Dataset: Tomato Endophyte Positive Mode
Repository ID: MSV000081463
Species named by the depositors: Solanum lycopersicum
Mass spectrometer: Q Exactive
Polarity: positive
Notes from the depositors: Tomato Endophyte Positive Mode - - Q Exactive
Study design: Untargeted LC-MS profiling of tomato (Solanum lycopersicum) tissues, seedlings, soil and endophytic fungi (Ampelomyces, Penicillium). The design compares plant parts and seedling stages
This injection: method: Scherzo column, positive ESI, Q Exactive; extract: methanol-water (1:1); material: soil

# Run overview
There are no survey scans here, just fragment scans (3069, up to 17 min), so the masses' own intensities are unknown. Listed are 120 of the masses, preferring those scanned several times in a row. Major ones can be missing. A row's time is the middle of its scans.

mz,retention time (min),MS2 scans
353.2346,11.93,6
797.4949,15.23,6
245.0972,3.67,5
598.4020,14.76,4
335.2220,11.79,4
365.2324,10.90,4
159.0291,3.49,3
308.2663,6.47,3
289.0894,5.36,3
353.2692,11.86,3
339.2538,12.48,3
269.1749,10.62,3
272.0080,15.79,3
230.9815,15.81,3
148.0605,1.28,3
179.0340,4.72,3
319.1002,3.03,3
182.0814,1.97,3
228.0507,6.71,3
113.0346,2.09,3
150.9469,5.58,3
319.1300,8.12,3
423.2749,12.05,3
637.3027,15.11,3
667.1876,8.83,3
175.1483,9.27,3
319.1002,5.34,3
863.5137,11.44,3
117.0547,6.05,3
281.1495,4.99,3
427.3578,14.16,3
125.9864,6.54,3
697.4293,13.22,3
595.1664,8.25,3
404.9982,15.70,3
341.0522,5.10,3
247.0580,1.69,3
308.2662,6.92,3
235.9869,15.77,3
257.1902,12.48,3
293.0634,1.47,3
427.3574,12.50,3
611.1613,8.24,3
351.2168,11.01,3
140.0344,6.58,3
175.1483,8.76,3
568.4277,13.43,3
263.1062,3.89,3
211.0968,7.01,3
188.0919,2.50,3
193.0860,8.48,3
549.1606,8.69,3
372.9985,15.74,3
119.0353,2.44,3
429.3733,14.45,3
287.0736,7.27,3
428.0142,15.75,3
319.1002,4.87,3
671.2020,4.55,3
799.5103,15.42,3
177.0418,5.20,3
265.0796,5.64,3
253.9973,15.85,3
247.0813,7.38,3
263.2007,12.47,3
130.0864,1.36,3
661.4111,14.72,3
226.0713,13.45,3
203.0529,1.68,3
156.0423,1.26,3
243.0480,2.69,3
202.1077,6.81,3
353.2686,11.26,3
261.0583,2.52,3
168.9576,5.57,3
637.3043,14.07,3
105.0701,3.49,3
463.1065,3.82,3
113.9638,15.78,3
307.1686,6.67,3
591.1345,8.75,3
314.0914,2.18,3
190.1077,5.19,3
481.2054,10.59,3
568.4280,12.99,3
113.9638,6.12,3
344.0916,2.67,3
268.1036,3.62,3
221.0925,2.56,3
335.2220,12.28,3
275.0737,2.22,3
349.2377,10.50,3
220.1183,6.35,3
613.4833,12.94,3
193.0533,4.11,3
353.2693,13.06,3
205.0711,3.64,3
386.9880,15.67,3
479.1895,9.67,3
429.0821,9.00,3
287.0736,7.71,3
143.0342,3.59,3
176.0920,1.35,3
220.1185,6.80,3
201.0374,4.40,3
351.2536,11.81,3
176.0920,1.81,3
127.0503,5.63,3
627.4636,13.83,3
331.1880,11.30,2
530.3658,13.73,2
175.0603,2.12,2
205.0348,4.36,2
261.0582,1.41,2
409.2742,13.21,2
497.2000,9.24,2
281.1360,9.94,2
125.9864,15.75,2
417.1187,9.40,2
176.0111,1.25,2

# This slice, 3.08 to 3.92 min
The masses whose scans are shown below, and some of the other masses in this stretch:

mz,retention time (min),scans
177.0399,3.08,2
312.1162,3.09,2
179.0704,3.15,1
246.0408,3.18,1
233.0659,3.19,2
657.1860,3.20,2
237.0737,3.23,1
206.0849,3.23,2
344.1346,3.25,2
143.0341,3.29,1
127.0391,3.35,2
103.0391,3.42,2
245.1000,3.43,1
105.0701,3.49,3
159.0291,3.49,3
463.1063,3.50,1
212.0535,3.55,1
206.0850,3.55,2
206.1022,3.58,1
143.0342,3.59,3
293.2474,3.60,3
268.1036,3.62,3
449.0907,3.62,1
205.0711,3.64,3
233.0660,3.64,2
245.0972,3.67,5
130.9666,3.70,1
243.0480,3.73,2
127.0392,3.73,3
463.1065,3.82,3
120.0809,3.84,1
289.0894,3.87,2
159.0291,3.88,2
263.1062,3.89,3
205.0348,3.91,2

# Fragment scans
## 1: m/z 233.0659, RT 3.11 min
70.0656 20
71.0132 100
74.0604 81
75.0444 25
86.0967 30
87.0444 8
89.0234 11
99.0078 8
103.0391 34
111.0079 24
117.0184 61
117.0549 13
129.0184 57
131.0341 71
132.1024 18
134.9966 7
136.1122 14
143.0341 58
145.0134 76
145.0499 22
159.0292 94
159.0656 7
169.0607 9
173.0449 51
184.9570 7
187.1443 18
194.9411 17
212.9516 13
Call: Precursor loses C2H4O2 to 173.0449, C6H10O5 to 71.0132. By mass alone: 169.0607 C7H9N2O3+, 117.0549 C5H9O3+, 111.0079 C5H3O3+, 103.0391 C4H7O3+, 99.0078 C4H3O3+, 89.0234 C3H5O3+, 87.0444 C4H7O2+, 75.0444 C3H7O2+, 74.0604 C3H8NO+, 71.0132 C3H3O2+, 70.0656 C4H8N+.

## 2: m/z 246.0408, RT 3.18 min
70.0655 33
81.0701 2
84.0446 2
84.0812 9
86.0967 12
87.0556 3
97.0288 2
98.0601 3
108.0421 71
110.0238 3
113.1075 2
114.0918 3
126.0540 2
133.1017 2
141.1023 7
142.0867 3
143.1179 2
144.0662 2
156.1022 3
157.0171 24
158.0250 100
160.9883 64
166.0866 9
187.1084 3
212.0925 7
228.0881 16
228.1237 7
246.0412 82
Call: Likely formula C7H13NO5S ([M+Na]+, ion C7H13NNaO5S+).
Peak assignments: m/z 70.0655 C4H8N+; m/z 84.0812 C5H10N+; m/z 86.0967 C5H12N+; m/z 108.0421 C4H7NNaO+; m/z 157.0171 C3H9O5S+ (C4H4NNa lost); m/z 158.0250 C4H9NNaO2S+ (C3H4O3 lost); m/z 160.9883 C3H6NaO4S+ (C4H7NO lost); m/z 246.0412 C7H13NNaO5S+ precursor

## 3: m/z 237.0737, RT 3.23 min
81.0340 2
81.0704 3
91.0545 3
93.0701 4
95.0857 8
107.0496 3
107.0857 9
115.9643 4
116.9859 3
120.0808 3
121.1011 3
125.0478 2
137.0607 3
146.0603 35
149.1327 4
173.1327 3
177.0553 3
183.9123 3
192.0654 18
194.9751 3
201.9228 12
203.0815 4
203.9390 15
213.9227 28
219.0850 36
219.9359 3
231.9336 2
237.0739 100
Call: By mass alone: 137.0607 C8H9O2+, 107.0857 C8H11+, 107.0496 C7H7O+, 95.0857 C7H11+, 93.0701 C7H9+, 91.0545 C7H7+, 81.0704 C6H9+, 81.0340 C5H5O+.

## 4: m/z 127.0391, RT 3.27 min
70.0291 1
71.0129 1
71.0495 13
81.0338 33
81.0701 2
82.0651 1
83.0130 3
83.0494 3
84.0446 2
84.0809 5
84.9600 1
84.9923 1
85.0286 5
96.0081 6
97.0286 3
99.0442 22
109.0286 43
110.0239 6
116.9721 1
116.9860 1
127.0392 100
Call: Precursor loses H2O to 109.0286, CO to 99.0442, C2H2O to 85.0286, CH2O2 to 81.0338. By mass alone: 109.0286 C6H5O2+, 99.0442 C5H7O2+, 97.0286 C5H5O2+, 96.0081 C4H2NO2+, 85.0286 C4H5O2+, 83.0494 C5H7O+, 83.0130 C4H3O2+, 81.0338 C5H5O+, 71.0495 C4H7O+.

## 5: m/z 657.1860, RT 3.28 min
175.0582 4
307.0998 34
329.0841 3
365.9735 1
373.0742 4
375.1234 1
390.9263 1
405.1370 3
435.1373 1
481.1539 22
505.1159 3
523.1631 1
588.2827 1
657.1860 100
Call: Likely formula C23H38O20 ([M+Na]+, ion C23H38NaO20+).
Peak assignments: m/z 175.0582 C5H12NaO5+; m/z 307.0998 C10H20NaO9+; m/z 329.0841 C12H18NaO9+; m/z 373.0742 C13H18NaO11+; m/z 405.1370 C15H26NaO11+; m/z 481.1539 C17H30NaO14+; m/z 505.1159 C18H26NaO15+; m/z 657.1860 C23H38NaO20+ precursor

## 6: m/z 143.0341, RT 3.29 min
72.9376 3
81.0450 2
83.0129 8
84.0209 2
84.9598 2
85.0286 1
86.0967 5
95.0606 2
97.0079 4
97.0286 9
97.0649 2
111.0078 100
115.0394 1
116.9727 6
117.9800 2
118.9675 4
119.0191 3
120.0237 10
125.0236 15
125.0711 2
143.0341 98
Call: Likely formula C6H6O4 ([M+H]+, ion C6H7O4+).
Peak assignments: m/z 83.0129 C4H3O2+ (C2H4O2 lost); m/z 97.0286 C5H5O2+ (CH2O2 lost); m/z 111.0078 C5H3O3+ (CH4O lost); m/z 125.0236 C6H5O3+ (H2O lost); m/z 143.0341 C6H7O4+ precursor

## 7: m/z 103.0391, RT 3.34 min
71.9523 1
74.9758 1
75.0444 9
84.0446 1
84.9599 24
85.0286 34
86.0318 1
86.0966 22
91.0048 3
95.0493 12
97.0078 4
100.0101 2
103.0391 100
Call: Precursor loses H2O to 85.0286, CO to 75.0444. By mass alone: 85.0286 C4H5O2+, 75.0444 C3H7O2+.

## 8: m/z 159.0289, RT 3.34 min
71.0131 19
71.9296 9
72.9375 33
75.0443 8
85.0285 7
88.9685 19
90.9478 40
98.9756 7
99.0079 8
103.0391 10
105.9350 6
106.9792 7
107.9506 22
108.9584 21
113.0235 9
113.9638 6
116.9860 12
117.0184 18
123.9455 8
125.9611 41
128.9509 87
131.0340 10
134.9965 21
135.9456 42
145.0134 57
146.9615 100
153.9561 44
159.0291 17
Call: Best ion formula, uncertain: C6H7O5+. Some main peaks are unassigned, so the spectrum may be mixed.

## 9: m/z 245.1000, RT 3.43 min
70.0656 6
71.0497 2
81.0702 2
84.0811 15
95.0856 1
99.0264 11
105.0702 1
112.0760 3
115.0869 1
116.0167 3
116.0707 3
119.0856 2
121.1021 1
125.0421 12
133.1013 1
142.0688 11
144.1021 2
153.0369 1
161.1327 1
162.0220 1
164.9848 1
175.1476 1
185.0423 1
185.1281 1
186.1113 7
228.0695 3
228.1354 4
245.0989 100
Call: By mass alone: 133.1013 C10H13+, 121.1021 C9H13+, 119.0856 C9H11+, 116.0707 C5H10NO2+, 115.0869 C5H11N2O+, 112.0760 C6H10NO+, 105.0702 C8H9+, 95.0856 C7H11+, 84.0811 C5H10N+, 81.0702 C6H9+, 71.0497 C4H7O+, 70.0656 C4H8N+.

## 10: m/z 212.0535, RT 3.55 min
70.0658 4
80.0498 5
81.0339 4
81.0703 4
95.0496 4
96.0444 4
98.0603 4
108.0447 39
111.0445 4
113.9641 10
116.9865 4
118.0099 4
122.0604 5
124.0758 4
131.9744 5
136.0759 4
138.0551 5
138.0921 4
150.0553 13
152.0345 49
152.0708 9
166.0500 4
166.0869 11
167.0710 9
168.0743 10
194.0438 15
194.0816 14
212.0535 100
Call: Tentatively N-acetyl-dl-glutamic acid, CC(=O)NC(CCC(=O)O)C(=O)O (C7H11NO5, [M+Na]+). Another ion of the same compound would help confirm this.
Peak assignments: m/z 70.0658 C4H8N+; m/z 80.0498 C5H6N+; m/z 81.0339 C5H5O+; m/z 81.0703 C6H9+; m/z 95.0496 C6H7O+; m/z 96.0444 C5H6NO+; m/z 98.0603 C5H8NO+; m/z 108.0447 C6H6NO+; m/z 111.0445 C6H7O2+; m/z 138.0551 C7H8NO2+; m/z 152.0345 C7H6NO3+; m/z 212.0535 C7H11NNaO5+ precursor

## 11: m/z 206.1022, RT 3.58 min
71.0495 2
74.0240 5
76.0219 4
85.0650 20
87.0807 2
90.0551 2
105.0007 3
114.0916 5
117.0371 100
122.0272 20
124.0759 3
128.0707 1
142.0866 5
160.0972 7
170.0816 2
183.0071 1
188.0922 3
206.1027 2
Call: Ion formula C8H16NO5+; adduct and structure open. Some main peaks are unassigned, so the spectrum may be mixed.

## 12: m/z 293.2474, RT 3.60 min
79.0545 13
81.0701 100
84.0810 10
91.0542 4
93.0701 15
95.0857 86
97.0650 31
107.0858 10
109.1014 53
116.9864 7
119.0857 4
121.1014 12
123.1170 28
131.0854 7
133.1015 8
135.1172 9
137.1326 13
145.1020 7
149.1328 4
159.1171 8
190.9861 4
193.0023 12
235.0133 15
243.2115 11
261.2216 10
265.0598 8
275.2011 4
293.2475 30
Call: Precursor loses CH4O to 261.2216. By mass alone: 137.1326 C10H17+, 135.1172 C10H15+, 133.1015 C10H13+, 123.1170 C9H15+, 121.1014 C9H13+, 109.1014 C8H13+, 107.0858 C8H11+, 97.0650 C6H9O+, 95.0857 C7H11+, 93.0701 C7H9+, 84.0810 C5H10N+, 81.0701 C6H9+, 79.0545 C6H7+.

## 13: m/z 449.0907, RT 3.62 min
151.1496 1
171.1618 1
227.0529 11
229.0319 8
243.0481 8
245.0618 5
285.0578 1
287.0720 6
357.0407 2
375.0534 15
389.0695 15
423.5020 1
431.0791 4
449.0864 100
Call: Precursor loses H2O to 431.0791, C2H4O2 to 389.0695.

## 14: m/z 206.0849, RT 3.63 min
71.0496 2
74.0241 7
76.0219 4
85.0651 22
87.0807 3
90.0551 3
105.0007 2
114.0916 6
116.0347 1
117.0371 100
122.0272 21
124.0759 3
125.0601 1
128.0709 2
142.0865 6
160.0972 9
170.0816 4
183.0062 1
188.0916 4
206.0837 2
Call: Likely formula C8H15NO3S ([M+H]+, ion C8H16NO3S+).
Candidates for C8H15NO3S [M+H]+, with the chance of each: CCC(=O)CCSCC(N)C(=O)O (in silico) (20%); something else (80%)
Peak assignments: m/z 74.0241 C2H4NO2+; m/z 85.0651 C5H9O+; m/z 114.0916 C6H12NO+ (C2H4O2S lost); m/z 117.0371 C5H9OS+ (C3H7NO2 lost); m/z 122.0272 C3H8NO2S+ (C5H8O lost); m/z 142.0865 C7H12NO2+ (CH4OS lost); m/z 160.0972 C7H14NO3+ (CH2S lost); m/z 206.0837 C8H16NO3S+ precursor

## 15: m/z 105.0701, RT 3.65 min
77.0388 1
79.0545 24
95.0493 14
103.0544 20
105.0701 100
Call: Ion formula C8H9+; adduct and structure open.

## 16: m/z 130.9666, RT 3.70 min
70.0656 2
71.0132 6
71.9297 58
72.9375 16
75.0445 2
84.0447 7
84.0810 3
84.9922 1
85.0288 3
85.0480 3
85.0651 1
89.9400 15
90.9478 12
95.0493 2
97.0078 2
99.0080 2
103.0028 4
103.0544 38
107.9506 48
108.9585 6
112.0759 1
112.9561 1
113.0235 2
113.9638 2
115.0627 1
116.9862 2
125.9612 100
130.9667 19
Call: Reads as inorganic or metal-containing ion.

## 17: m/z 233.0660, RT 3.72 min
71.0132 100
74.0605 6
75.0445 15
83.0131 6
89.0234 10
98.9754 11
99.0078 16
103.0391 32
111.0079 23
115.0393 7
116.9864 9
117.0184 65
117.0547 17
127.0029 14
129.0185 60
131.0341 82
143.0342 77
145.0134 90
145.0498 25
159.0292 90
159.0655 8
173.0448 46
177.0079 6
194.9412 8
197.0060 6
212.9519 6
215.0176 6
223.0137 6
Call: Likely formula C9H12O7 ([M+H]+, ion C9H13O7+).
Peak assignments: m/z 71.0132 C3H3O2+; m/z 75.0445 C3H7O2+; m/z 83.0131 C4H3O2+; m/z 89.0234 C3H5O3+; m/z 99.0078 C4H3O3+; m/z 103.0391 C4H7O3+; m/z 111.0079 C5H3O3+; m/z 115.0393 C5H7O3+; m/z 117.0184 C4H5O4+; m/z 117.0547 C5H9O3+; m/z 127.0029 C5H3O4+; m/z 129.0185 C5H5O4+; m/z 131.0341 C5H7O4+; m/z 143.0342 C6H7O4+ (C3H6O3 lost); m/z 145.0134 C5H5O5+ (C4H8O2 lost); m/z 145.0498 C6H9O4+ (C3H4O3 lost); m/z 159.0292 C6H7O5+ (C3H6O2 lost); m/z 159.0655 C7H11O4+ (C2H2O3 lost); m/z 173.0448 C7H9O5+ (C2H4O2 lost)

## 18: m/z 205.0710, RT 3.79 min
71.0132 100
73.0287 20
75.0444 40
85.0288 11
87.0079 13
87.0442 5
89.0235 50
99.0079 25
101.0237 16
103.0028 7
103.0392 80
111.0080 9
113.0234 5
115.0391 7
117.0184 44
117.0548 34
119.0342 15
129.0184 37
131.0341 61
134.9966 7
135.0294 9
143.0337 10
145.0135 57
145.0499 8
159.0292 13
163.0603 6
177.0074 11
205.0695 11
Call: Ion formula C8H13O6+; adduct and structure open.
Peak assignments: m/z 71.0132 C3H3O2+; m/z 73.0287 C3H5O2+; m/z 75.0444 C3H7O2+; m/z 85.0288 C4H5O2+; m/z 87.0079 C3H3O3+; m/z 87.0442 C4H7O2+; m/z 89.0235 C3H5O3+; m/z 99.0079 C4H3O3+; m/z 101.0237 C4H5O3+; m/z 103.0028 C3H3O4+; m/z 103.0392 C4H7O3+; m/z 111.0080 C5H3O3+; m/z 113.0234 C5H5O3+ (C3H8O3 lost); m/z 115.0391 C5H7O3+ (C3H6O3 lost); m/z 117.0184 C4H5O4+ (C4H8O2 lost); m/z 117.0548 C5H9O3+ (C3H4O3 lost); m/z 119.0342 C4H7O4+ (C4H6O2 lost); m/z 129.0184 C5H5O4+ (C3H8O2 lost); m/z 131.0341 C5H7O4+ (C3H6O2 lost); m/z 135.0294 C4H7O5+ (C4H6O lost); m/z 143.0337 C6H7O4+ (C2H6O2 lost); m/z 145.0135 C5H5O5+ (C3H8O lost); m/z 145.0499 C6H9O4+ (C2H4O2 lost); m/z 159.0292 C6H7O5+ (C2H6O lost); m/z 163.0603 C6H11O5+ (C2H2O lost); m/z 205.0695 C8H13O6+ precursor

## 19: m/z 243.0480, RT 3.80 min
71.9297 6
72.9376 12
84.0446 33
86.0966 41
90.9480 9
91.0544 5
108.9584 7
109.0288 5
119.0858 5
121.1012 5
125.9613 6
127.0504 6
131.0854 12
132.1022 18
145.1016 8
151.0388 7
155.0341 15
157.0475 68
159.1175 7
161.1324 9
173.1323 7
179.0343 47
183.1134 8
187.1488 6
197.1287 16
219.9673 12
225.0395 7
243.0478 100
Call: Precursor loses C3H2O3 to 157.0475. By mass alone: 127.0504 C5H7N2O2+, 91.0544 C7H7+, 84.0446 C4H6NO+.

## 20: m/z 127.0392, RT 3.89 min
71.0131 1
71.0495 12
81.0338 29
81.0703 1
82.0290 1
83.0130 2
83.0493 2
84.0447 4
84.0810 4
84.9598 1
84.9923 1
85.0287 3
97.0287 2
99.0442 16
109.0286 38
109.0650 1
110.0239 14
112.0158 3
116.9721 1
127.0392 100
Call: Precursor loses H2O to 109.0286, CO to 99.0442, CH2O2 to 81.0338. By mass alone: 109.0286 C6H5O2+, 99.0442 C5H7O2+, 97.0287 C5H5O2+, 85.0287 C4H5O2+, 83.0130 C4H3O2+, 81.0338 C5H5O+, 71.0495 C4H7O+.

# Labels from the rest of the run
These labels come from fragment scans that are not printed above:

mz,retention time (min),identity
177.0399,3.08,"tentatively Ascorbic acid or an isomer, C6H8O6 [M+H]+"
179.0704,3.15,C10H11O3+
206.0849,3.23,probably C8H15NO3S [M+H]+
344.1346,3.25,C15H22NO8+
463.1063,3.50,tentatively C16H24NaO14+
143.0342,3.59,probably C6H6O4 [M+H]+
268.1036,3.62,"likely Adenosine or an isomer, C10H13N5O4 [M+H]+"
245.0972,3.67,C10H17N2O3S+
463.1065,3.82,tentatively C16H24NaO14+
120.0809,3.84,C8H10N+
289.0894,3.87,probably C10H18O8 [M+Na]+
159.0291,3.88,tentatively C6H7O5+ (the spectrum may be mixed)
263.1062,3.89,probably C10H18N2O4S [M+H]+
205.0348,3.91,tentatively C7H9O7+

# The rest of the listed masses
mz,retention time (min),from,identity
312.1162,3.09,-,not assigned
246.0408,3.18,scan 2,probably C7H13NO5S [M+Na]+
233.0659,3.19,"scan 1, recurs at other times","not assigned (perhaps background, or a peak's tail)"
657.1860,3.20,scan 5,probably C23H38O20 [M+Na]+
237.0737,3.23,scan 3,not assigned
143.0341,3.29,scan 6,probably C6H6O4 [M+H]+
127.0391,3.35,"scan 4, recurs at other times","not assigned (perhaps background, or a peak's tail)"
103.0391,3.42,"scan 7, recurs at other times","not assigned (perhaps background, or a peak's tail)"
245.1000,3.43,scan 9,not assigned
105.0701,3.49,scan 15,probably C8H9+
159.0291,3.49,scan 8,tentatively C6H7O5+ (the spectrum may be mixed)
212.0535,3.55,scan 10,"tentatively N-acetyl-dl-glutamic acid, C7H11NO5 [M+Na]+"
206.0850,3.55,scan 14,probably C8H15NO3S [M+H]+
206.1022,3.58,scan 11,probably C8H16NO5+ (the spectrum may be mixed)
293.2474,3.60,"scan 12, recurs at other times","not assigned (perhaps background, or a peak's tail)"
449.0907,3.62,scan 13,not assigned
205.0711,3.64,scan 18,C8H13O6+
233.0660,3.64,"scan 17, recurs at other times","probably C9H12O7 [M+H]+ (perhaps background, or a peak's tail)"
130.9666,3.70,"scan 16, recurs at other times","probably an inorganic or metal-containing ion (perhaps background, or a peak's tail)"
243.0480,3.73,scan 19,not assigned
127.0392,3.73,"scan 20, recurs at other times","not assigned (perhaps background, or a peak's tail)"